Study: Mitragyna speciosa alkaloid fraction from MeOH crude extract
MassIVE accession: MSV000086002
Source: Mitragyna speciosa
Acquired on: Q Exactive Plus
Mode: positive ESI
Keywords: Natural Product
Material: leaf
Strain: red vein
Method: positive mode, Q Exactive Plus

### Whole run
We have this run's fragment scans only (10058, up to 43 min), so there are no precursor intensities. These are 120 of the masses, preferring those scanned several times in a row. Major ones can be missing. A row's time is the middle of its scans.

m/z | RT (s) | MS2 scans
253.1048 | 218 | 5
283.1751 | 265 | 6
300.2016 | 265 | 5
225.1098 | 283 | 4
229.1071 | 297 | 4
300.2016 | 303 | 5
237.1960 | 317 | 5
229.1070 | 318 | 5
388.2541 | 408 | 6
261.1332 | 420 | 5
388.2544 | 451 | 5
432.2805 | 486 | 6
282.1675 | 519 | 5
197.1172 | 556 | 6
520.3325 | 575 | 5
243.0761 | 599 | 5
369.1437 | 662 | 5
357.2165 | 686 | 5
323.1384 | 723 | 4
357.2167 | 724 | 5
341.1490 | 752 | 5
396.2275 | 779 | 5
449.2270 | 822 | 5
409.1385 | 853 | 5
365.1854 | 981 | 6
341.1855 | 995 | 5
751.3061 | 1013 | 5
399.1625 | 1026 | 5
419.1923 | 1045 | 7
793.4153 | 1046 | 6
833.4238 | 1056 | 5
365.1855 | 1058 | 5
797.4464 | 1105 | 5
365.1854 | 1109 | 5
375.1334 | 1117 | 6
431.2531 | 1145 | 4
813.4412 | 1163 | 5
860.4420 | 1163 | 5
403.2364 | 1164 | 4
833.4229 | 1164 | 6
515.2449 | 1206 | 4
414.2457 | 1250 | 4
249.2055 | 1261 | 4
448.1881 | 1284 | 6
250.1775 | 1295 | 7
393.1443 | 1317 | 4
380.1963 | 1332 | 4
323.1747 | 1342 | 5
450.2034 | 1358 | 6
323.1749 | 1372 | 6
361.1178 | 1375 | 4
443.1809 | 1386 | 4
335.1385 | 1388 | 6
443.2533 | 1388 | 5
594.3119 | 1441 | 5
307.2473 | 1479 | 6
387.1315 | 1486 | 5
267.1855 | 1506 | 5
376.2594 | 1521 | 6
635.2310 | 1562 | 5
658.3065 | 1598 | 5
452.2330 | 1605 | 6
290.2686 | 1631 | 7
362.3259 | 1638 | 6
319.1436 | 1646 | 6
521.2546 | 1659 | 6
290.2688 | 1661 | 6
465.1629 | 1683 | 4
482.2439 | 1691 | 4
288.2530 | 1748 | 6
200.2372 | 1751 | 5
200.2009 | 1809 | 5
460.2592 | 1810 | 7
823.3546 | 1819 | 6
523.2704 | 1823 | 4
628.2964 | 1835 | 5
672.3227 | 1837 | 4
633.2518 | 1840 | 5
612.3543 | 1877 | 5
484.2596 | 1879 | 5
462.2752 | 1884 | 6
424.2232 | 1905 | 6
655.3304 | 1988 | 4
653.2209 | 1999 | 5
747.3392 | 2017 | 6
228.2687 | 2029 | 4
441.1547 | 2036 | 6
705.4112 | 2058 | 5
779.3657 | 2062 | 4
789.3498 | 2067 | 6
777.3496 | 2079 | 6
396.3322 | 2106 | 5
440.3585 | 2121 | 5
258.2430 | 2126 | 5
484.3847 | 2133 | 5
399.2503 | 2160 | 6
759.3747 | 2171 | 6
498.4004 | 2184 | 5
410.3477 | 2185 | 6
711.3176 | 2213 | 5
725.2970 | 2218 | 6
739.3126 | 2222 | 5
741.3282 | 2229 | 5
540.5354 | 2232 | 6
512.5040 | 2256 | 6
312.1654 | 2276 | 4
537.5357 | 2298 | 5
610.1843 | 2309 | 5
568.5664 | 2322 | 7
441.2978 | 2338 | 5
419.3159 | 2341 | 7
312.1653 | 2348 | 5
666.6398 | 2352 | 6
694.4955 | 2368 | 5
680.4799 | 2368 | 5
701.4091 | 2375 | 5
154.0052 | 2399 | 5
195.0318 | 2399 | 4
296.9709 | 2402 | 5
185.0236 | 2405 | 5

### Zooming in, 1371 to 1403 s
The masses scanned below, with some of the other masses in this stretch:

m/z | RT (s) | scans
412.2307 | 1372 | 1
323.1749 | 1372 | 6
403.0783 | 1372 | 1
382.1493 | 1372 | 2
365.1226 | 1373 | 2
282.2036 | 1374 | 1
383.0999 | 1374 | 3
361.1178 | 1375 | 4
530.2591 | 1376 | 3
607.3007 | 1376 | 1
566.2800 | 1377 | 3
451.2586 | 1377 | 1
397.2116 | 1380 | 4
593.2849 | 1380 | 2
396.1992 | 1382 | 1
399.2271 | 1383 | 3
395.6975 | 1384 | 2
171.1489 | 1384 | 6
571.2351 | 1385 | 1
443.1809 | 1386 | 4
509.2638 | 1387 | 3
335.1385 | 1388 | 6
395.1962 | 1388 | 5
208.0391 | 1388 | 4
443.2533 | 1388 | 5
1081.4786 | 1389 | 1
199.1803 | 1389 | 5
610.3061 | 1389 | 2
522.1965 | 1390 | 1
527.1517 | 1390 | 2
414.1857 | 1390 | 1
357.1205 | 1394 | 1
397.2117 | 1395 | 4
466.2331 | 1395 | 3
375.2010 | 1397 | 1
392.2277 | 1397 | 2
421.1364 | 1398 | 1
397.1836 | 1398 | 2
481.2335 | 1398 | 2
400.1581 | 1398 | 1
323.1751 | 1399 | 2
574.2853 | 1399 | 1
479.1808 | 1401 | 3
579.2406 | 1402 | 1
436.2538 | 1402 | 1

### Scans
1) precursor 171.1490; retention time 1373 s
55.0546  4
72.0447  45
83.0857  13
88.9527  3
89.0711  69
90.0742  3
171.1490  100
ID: Ion C9H19N2O+, likely [M+H]+ of C9H18N2O; structure open. Estimated probability 0.89.
Fragment ions: 171.1490 = C9H19N2O+ precursor; 89.0711 = C3H9N2O+ (C6H10 lost); 83.0857 = C6H11+ (C3H8N2O lost); 72.0447 = C3H6NO+ (C6H13N lost); 55.0546 = C4H7+
Structure candidates for C9H18N2O [M+H]+, most likely first: 3-Cyclohexyl-1,1-dimethylurea, CN(C)C(=O)NC1CCCCC1 (0.14); something else (0.86)

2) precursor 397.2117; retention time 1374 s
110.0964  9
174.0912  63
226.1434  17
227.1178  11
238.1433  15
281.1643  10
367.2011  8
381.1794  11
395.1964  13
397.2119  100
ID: Ion C23H29N2O4+, likely [M+H]+ of C23H28N2O4; structure open. Estimated probability 0.96.
Fragment ions: 397.2119 = C23H29N2O4+ precursor; 381.1794 = C22H25N2O4+ (CH4 lost); 367.2011 = C22H27N2O3+ (CH2O lost); 281.1643 = C18H21N2O+; 238.1433 = C13H20NO3+; 227.1178 = C14H15N2O+; 226.1434 = C12H20NO3+; 174.0912 = C11H12NO+; 110.0964 = C7H12N+
Structure candidates for C23H28N2O4 [M+H]+, most likely first: Paynantheine, C=CC1CN2CCc3c([nH]c4cccc(OC)c34)C2CC1C(=COC)C(=O)OC (0.46); something else (0.54)

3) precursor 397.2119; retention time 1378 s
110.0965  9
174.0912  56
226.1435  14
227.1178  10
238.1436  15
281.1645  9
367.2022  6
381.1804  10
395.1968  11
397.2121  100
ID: Ion C23H29N2O4+, likely [M+H]+ of C23H28N2O4; structure open. Estimated probability 0.96.
Fragment ions: 397.2121 = C23H29N2O4+ precursor; 381.1804 = C22H25N2O4+ (CH4 lost); 367.2022 = C22H27N2O3+ (CH2O lost); 281.1645 = C18H21N2O+; 238.1436 = C13H20NO3+; 227.1178 = C14H15N2O+; 226.1435 = C12H20NO3+; 174.0912 = C11H12NO+; 110.0965 = C7H12N+
Structure candidates for C23H28N2O4 [M+H]+, most likely first: Paynantheine, C=CC1CN2CCc3c([nH]c4cccc(OC)c34)C2CC1C(=COC)C(=O)OC (0.46); something else (0.54)

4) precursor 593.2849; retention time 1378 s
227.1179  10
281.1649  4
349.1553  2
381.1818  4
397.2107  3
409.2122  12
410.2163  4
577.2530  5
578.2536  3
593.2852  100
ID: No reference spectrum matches. Candidate ion formulas, none certain: C33H41N2O8+, score 0.08.

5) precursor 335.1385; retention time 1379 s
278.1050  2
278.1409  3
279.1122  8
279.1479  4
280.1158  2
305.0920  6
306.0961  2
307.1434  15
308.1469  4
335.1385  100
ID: Ion C20H19N2O3+, likely [M+H]+ of C20H18N2O3; structure open. Estimated probability 0.94.
Fragment ions: 335.1385 = C20H19N2O3+ precursor; 307.1434 = C19H19N2O2+ (CO lost); 305.0920 = C18H13N2O3+ (C2H6 lost); 279.1479 = C18H19N2O+ (C2O2 lost); 279.1122 = C17H15N2O2+ (C3H4O lost); 278.1409 = C18H18N2O+•; 278.1050 = C17H14N2O2+•

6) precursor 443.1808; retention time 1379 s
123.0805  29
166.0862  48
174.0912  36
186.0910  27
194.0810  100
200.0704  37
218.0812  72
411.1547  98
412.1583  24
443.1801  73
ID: Ion C23H27N2O7+, likely [M+H]+ of C23H26N2O7; structure open. Estimated probability 0.96.
Fragment ions: 443.1801 = C23H27N2O7+ precursor; 411.1547 = C22H23N2O6+ (CH4O lost); 218.0812 = C12H12NO3+; 200.0704 = C12H10NO2+; 194.0810 = C10H12NO3+; 186.0910 = C12H12NO+; 174.0912 = C11H12NO+; 166.0862 = C9H12NO2+; 123.0805 = C8H11O+

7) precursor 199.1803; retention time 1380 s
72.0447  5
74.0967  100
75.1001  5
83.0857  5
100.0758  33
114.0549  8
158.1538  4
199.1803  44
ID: Ion C11H23N2O+, likely [M+H]+ of C11H22N2O; structure open. Estimated probability 0.94.
Fragment ions: 199.1803 = C11H23N2O+ precursor; 158.1538 = C9H20NO+ (C2H3N lost); 100.0758 = C5H10NO+ (C6H13N lost); 83.0857 = C6H11+; 74.0967 = C4H12N+; 72.0447 = C3H6NO+
Structure candidates for C11H22N2O [M+H]+, most likely first: 3-cyclohexyl-1,1-diethylurea, CCN(CC)C(=O)NC1CCCCC1 (0.20); something else (0.80)

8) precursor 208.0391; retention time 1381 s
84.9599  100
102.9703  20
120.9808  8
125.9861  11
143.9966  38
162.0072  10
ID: Probably not a sample metabolite as such: calcium adduct ion, CaC7H10N3O2+. Estimated probability 0.80.

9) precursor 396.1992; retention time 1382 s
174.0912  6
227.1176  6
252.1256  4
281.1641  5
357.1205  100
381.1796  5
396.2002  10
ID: The ion is C23H27N2O4+. What was isolated is the M+1 isotope of that ion.

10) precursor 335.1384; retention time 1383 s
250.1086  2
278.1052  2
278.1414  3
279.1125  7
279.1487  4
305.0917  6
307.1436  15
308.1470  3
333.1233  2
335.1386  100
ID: Ion C20H19N2O3+, likely [M+H]+ of C20H18N2O3; structure open. Estimated probability 0.94.
Fragment ions: 335.1386 = C20H19N2O3+ precursor; 307.1436 = C19H19N2O2+ (CO lost); 305.0917 = C18H13N2O3+ (C2H6 lost); 279.1487 = C18H19N2O+ (C2O2 lost); 279.1125 = C17H15N2O2+ (C3H4O lost); 278.1414 = C18H18N2O+•; 278.1052 = C17H14N2O2+•

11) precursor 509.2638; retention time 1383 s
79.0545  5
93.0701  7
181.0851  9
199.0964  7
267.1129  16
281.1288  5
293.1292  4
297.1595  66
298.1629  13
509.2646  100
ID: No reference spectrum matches. Formula: undetermined. Small ions: 93.0701 C7H9+, 79.0545 C6H7+.

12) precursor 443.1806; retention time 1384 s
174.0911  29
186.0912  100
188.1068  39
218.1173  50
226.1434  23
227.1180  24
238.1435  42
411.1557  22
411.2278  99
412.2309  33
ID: Ion formula probably C23H27N2O7+. Estimated probability 0.56.
Fragment ions: 411.1557 = C22H23N2O6+ (CH4O lost); 238.1435 = C13H20NO3+; 227.1180 = C14H15N2O+; 226.1434 = C12H20NO3+; 218.1173 = C13H16NO2+; 188.1068 = C12H14NO+; 186.0912 = C12H12NO+; 174.0911 = C11H12NO+

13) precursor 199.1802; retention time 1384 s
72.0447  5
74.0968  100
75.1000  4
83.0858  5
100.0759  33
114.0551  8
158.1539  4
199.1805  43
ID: Ion C11H23N2O+, likely [M+H]+ of C11H22N2O; structure open. Estimated probability 0.94.
Fragment ions: 199.1805 = C11H23N2O+ precursor; 100.0759 = C5H10NO+ (C6H13N lost); 83.0858 = C6H11+; 74.0968 = C4H12N+; 72.0447 = C3H6NO+
Structure candidates for C11H22N2O [M+H]+, most likely first: 3-cyclohexyl-1,1-diethylurea, CCN(CC)C(=O)NC1CCCCC1 (0.20); something else (0.80)

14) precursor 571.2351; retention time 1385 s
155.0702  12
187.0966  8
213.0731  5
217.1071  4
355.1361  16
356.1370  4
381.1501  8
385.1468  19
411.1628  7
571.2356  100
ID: Ion C25H40NaO13+, likely [M+Na]+ of C25H40O13; structure open. Estimated probability 0.96.
Fragment ions: 571.2356 = C25H40NaO13+ precursor; 385.1468 = C16H26NaO9+; 381.1501 = C17H26NaO8+; 355.1361 = C15H24NaO8+; 217.1071 = C10H17O5+; 213.0731 = C8H14NaO5+; 187.0966 = C9H15O4+; 155.0702 = C8H11O3+

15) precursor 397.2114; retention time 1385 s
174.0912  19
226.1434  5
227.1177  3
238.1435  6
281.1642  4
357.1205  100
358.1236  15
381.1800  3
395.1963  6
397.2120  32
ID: Ion formula probably C23H29N2O4+. Much of the strong signal is not assigned to this ion.

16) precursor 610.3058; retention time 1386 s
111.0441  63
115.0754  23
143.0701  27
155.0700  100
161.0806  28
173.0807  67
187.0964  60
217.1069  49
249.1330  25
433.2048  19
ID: Ion C27H48NO14+, likely [M+NH4]+ of C27H44O14; structure open. Estimated probability 0.81.
Fragment ions: 433.2048 = C20H33O10+; 249.1330 = C11H21O6+; 217.1069 = C10H17O5+; 187.0964 = C9H15O4+; 173.0807 = C8H13O4+; 161.0806 = C7H13O4+; 155.0700 = C8H11O3+; 143.0701 = C7H11O3+; 115.0754 = C6H11O2+; 111.0441 = C6H7O2+

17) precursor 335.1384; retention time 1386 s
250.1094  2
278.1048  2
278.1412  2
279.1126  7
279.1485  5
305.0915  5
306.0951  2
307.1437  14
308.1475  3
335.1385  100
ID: Ion C20H19N2O3+, likely [M+H]+ of C20H18N2O3; structure open. Estimated probability 0.94.
Fragment ions: 335.1385 = C20H19N2O3+ precursor; 307.1437 = C19H19N2O2+ (CO lost); 305.0915 = C18H13N2O3+ (C2H6 lost); 279.1485 = C18H19N2O+ (C2O2 lost); 279.1126 = C17H15N2O2+ (C3H4O lost); 278.1412 = C18H18N2O+•; 278.1048 = C17H14N2O2+•; 250.1094 = C16H14N2O+•

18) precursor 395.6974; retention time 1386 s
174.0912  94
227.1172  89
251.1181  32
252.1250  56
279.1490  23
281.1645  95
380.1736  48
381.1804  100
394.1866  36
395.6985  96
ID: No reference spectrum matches. Formula: undetermined.

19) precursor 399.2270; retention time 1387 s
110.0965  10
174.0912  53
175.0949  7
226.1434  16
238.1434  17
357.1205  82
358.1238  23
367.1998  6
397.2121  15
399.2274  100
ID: The ion is C23H31N2O4+.

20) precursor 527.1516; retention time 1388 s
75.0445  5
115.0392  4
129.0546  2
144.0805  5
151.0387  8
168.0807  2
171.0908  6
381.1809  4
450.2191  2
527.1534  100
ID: The ion is C25H28NaO11+. This ion alone may not settle the call.

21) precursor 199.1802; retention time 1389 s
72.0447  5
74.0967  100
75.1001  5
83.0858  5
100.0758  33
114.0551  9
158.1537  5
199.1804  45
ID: Ion C11H23N2O+, likely [M+H]+ of C11H22N2O; structure open. Estimated probability 0.94. Likely class: Organic carbonic acids and derivatives.
Fragment ions: 199.1804 = C11H23N2O+ precursor; 158.1537 = C9H20NO+ (C2H3N lost); 100.0758 = C5H10NO+ (C6H13N lost); 83.0858 = C6H11+; 74.0967 = C4H12N+; 72.0447 = C3H6NO+
Structure candidates for C11H22N2O [M+H]+, most likely first: 3-cyclohexyl-1,1-diethylurea, CCN(CC)C(=O)NC1CCCCC1 (0.20); something else (0.80)

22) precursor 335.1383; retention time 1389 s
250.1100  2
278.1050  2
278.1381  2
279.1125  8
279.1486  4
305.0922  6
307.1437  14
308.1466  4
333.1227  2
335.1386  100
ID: Ion C20H19N2O3+, likely [M+H]+ of C20H18N2O3; structure open. Estimated probability 0.94.
Fragment ions: 335.1386 = C20H19N2O3+ precursor; 307.1437 = C19H19N2O2+ (CO lost); 305.0922 = C18H13N2O3+ (C2H6 lost); 279.1486 = C18H19N2O+ (C2O2 lost); 279.1125 = C17H15N2O2+ (C3H4O lost); 278.1050 = C17H14N2O2+•; 250.1100 = C16H14N2O+•

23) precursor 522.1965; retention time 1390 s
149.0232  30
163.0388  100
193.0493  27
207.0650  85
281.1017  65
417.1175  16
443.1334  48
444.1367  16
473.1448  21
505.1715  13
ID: Ion C25H32NO11+, likely [M+NH4]+ of C25H28O11; structure open. Estimated probability 0.97.
Fragment ions: 505.1715 = C25H29O11+ (NH3 lost); 473.1448 = C24H25O10+; 443.1334 = C23H23O9+; 417.1175 = C21H21O9+; 281.1017 = C14H17O6+; 207.0650 = C11H11O4+; 193.0493 = C10H9O4+; 163.0388 = C9H7O3+; 149.0232 = C8H5O3+

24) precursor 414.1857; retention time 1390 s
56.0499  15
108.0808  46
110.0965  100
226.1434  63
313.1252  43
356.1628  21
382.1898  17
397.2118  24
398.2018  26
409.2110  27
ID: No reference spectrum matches. Formula: undetermined. Small ions: 110.0965 C7H12N+, 108.0808 C7H10N+, 56.0499 C3H6N+.

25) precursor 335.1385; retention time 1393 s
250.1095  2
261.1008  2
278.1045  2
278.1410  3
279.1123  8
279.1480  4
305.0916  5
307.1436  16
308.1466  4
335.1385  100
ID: Ion C20H19N2O3+, likely [M+H]+ of C20H18N2O3; structure open. Estimated probability 0.94.
Fragment ions: 335.1385 = C20H19N2O3+ precursor; 307.1436 = C19H19N2O2+ (CO lost); 305.0916 = C18H13N2O3+ (C2H6 lost); 279.1480 = C18H19N2O+ (C2O2 lost); 279.1123 = C17H15N2O2+ (C3H4O lost); 278.1410 = C18H18N2O+•; 278.1045 = C17H14N2O2+•; 261.1008 = C17H13N2O+ (C3H6O2 lost); 250.1095 = C16H14N2O+•

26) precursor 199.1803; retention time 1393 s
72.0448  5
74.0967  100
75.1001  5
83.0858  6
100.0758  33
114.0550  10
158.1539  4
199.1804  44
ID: Ion C11H23N2O+, likely [M+H]+ of C11H22N2O; structure open. Estimated probability 0.95.
Fragment ions: 199.1804 = C11H23N2O+ precursor; 100.0758 = C5H10NO+ (C6H13N lost); 83.0858 = C6H11+; 74.0967 = C4H12N+; 72.0448 = C3H6NO+
Structure candidates for C11H22N2O [M+H]+, most likely first: 3-cyclohexyl-1,1-diethylurea, CCN(CC)C(=O)NC1CCCCC1 (0.20); something else (0.80)

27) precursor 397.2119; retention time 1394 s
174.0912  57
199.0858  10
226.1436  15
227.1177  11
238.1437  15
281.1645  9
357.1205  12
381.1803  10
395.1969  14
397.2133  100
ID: Ion C23H29N2O4+, likely [M+H]+ of C23H28N2O4; structure open. Estimated probability 0.95.
Fragment ions: 397.2133 = C23H29N2O4+ precursor; 381.1803 = C22H25N2O4+ (CH4 lost); 281.1645 = C18H21N2O+; 238.1437 = C13H20NO3+; 227.1177 = C14H15N2O+; 226.1436 = C12H20NO3+; 199.0858 = C12H11N2O+; 174.0912 = C11H12NO+
Structure candidates for C23H28N2O4 [M+H]+, most likely first: Paynantheine, C=CC1CN2CCc3c([nH]c4cccc(OC)c34)C2CC1C(=COC)C(=O)OC (0.46); something else (0.54)

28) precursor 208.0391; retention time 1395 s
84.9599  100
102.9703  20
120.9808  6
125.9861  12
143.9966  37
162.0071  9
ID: Probably not a sample metabolite as such: calcium adduct ion, CaC7H10N3O2+. Estimated probability 0.80.

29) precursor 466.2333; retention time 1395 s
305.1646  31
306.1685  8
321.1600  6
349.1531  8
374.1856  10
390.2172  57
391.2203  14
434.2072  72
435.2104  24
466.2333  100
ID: Ion C26H32N3O5+, likely [M+H]+ of C26H31N3O5; structure open. Estimated probability 0.79.
Fragment ions: 466.2333 = C26H32N3O5+ precursor; 434.2072 = C25H28N3O4+ (CH4O lost); 390.2172 = C24H28N3O2+ (C2H4O3 lost); 374.1856 = C23H24N3O2+ (C3H8O3 lost); 349.1531 = C21H21N2O3+; 321.1600 = C20H21N2O2+; 305.1646 = C20H21N2O+

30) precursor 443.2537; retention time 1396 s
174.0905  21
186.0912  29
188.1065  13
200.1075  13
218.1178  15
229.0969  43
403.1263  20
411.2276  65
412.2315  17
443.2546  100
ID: Ion C25H35N2O5+, likely [M+H]+ of C25H34N2O5; structure open. Estimated probability 0.88.
Fragment ions: 443.2546 = C25H35N2O5+ precursor; 411.2276 = C24H31N2O4+ (CH4O lost); 229.0969 = C13H13N2O2+; 218.1178 = C13H16NO2+; 200.1075 = C13H14NO+; 188.1065 = C12H14NO+; 186.0912 = C12H12NO+; 174.0905 = C11H12NO+

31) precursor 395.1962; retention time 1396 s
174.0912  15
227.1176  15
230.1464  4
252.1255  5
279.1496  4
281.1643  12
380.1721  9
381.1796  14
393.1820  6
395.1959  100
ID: Ion C23H27N2O4+, likely [M+H]+ of C23H26N2O4; structure open. Estimated probability 0.85.
Fragment ions: 395.1959 = C23H27N2O4+ precursor; 381.1796 = C22H25N2O4+ (CH2 lost); 380.1721 = C22H24N2O4+•; 281.1643 = C18H21N2O+; 279.1496 = C18H19N2O+; 252.1255 = C16H16N2O+•; 227.1176 = C14H15N2O+; 174.0912 = C11H12NO+

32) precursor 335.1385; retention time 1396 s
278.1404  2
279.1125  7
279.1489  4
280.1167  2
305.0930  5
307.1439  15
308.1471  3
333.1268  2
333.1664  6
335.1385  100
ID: Ion C20H19N2O3+, likely [M+H]+ of C20H18N2O3; structure open. Estimated probability 0.92.
Fragment ions: 335.1385 = C20H19N2O3+ precursor; 307.1439 = C19H19N2O2+ (CO lost); 305.0930 = C18H13N2O3+ (C2H6 lost); 279.1489 = C18H19N2O+ (C2O2 lost); 279.1125 = C17H15N2O2+ (C3H4O lost); 278.1404 = C18H18N2O+•

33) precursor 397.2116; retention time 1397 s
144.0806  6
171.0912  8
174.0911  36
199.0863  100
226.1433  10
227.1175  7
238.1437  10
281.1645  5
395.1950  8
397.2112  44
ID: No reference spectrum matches. Candidate ion formulas, none certain: C23H29N2O4+, score 0.46. Small ions: 171.0912 C11H11N2+, 144.0806 C10H10N+.

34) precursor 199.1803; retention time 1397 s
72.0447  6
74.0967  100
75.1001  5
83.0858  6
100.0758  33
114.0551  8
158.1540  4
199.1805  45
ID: Ion C11H23N2O+, likely [M+H]+ of C11H22N2O; structure open. Estimated probability 0.94.
Fragment ions: 199.1805 = C11H23N2O+ precursor; 158.1540 = C9H20NO+ (C2H3N lost); 100.0758 = C5H10NO+ (C6H13N lost); 83.0858 = C6H11+; 74.0967 = C4H12N+; 72.0447 = C3H6NO+
Structure candidates for C11H22N2O [M+H]+, most likely first: 3-cyclohexyl-1,1-diethylurea, CCN(CC)C(=O)NC1CCCCC1 (0.20); something else (0.80)

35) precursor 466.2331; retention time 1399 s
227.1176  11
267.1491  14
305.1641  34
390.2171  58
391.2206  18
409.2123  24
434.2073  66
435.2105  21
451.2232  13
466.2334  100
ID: Ion C26H32N3O5+, likely [M+H]+ of C26H31N3O5; structure open. Estimated probability 0.77.
Fragment ions: 466.2334 = C26H32N3O5+ precursor; 434.2073 = C25H28N3O4+ (CH4O lost); 409.2123 = C24H29N2O4+ (C2H3NO lost); 390.2171 = C24H28N3O2+ (C2H4O3 lost); 305.1641 = C20H21N2O+; 267.1491 = C17H19N2O+; 227.1176 = C14H15N2O+

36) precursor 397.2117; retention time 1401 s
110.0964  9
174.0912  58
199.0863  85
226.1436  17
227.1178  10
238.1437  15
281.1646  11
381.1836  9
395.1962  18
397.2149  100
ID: Ion C23H29N2O4+, likely [M+H]+ of C23H28N2O4; structure open. Estimated probability 0.92.
Fragment ions: 397.2149 = C23H29N2O4+ precursor; 281.1646 = C18H21N2O+; 238.1437 = C13H20NO3+; 227.1178 = C14H15N2O+; 226.1436 = C12H20NO3+; 199.0863 = C12H11N2O+; 174.0912 = C11H12NO+; 110.0964 = C7H12N+
Structure candidates for C23H28N2O4 [M+H]+, most likely first: Paynantheine, C=CC1CN2CCc3c([nH]c4cccc(OC)c34)C2CC1C(=COC)C(=O)OC (0.44); something else (0.56)

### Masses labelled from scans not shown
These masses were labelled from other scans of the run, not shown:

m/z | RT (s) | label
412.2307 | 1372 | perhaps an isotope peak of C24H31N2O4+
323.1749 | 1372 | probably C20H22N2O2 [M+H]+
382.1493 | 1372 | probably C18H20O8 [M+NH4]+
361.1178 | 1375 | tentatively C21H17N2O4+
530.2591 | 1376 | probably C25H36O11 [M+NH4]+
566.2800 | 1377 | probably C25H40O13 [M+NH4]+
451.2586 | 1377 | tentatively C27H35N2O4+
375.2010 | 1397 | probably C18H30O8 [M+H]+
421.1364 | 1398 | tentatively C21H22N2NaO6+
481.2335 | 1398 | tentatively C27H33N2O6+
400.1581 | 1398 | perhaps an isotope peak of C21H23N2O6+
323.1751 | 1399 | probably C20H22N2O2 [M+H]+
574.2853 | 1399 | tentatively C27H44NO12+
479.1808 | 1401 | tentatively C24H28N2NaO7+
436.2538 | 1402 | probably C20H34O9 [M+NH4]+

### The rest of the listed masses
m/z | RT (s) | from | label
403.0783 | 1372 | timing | probably [M+K]+ of the molecule that gives 382.1493 (C18H20O8)
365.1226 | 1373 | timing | probably [M+H]+ of the molecule that gives 382.1493 (C18H20O8)
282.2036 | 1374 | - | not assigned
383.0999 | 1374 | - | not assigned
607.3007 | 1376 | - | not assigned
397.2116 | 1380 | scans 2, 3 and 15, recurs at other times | probably C23H28N2O4 [M+H]+ (perhaps background, or a peak's tail)
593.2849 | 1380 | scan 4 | not assigned
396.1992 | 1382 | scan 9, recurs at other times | perhaps an isotope peak of C23H27N2O4+ (perhaps background, or a peak's tail)
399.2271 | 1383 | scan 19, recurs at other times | probably C23H31N2O4+ (perhaps background, or a peak's tail)
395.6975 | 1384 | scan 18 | not assigned
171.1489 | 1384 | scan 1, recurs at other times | probably C9H18N2O [M+H]+ (perhaps background, or a peak's tail)
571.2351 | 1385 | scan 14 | probably C25H40O13 [M+Na]+
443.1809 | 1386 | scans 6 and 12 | probably C23H26N2O7 [M+H]+
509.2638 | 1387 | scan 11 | not assigned
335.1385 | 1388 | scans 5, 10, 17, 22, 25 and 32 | probably C20H18N2O3 [M+H]+
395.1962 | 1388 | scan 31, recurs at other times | probably C23H26N2O4 [M+H]+ (perhaps background, or a peak's tail)
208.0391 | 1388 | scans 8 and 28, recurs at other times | probably a calcium adduct ion (perhaps background, or a peak's tail)
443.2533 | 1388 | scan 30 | probably C25H34N2O5 [M+H]+
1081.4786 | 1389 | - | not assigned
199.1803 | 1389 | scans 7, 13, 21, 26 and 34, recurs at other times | probably C11H22N2O [M+H]+ (perhaps background, or a peak's tail)
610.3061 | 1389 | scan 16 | probably C27H44O14 [M+NH4]+
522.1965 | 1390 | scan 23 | probably C25H28O11 [M+NH4]+
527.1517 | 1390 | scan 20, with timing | probably [M+Na]+ of the molecule that gives 522.1965 (C25H28O11)
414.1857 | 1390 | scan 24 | not assigned
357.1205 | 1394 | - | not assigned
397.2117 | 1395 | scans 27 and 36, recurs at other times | probably C23H28N2O4 [M+H]+ (perhaps background, or a peak's tail)
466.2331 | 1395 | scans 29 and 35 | probably C26H31N3O5 [M+H]+
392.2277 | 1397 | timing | probably [M+NH4]+ of the molecule that gives 375.2010 (C18H30O8)
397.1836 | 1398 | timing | probably [M+Na]+ of the molecule that gives 375.2010 (C18H30O8)
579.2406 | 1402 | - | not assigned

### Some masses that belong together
- At 1372 s, 3 masses probably come from one molecule, C18H20O8: 382.1493 [M+NH4]+, 365.1226 [M+H]+ and 403.0783 [M+K]+.
- At 1390 s, 2 masses probably come from one molecule, C25H28O11: 522.1965 [M+NH4]+ and 527.1517 [M+Na]+.
- At 1397 s, 3 masses probably come from one molecule, C18H30O8: 375.2010 [M+H]+, 397.1836 [M+Na]+ and 392.2277 [M+NH4]+.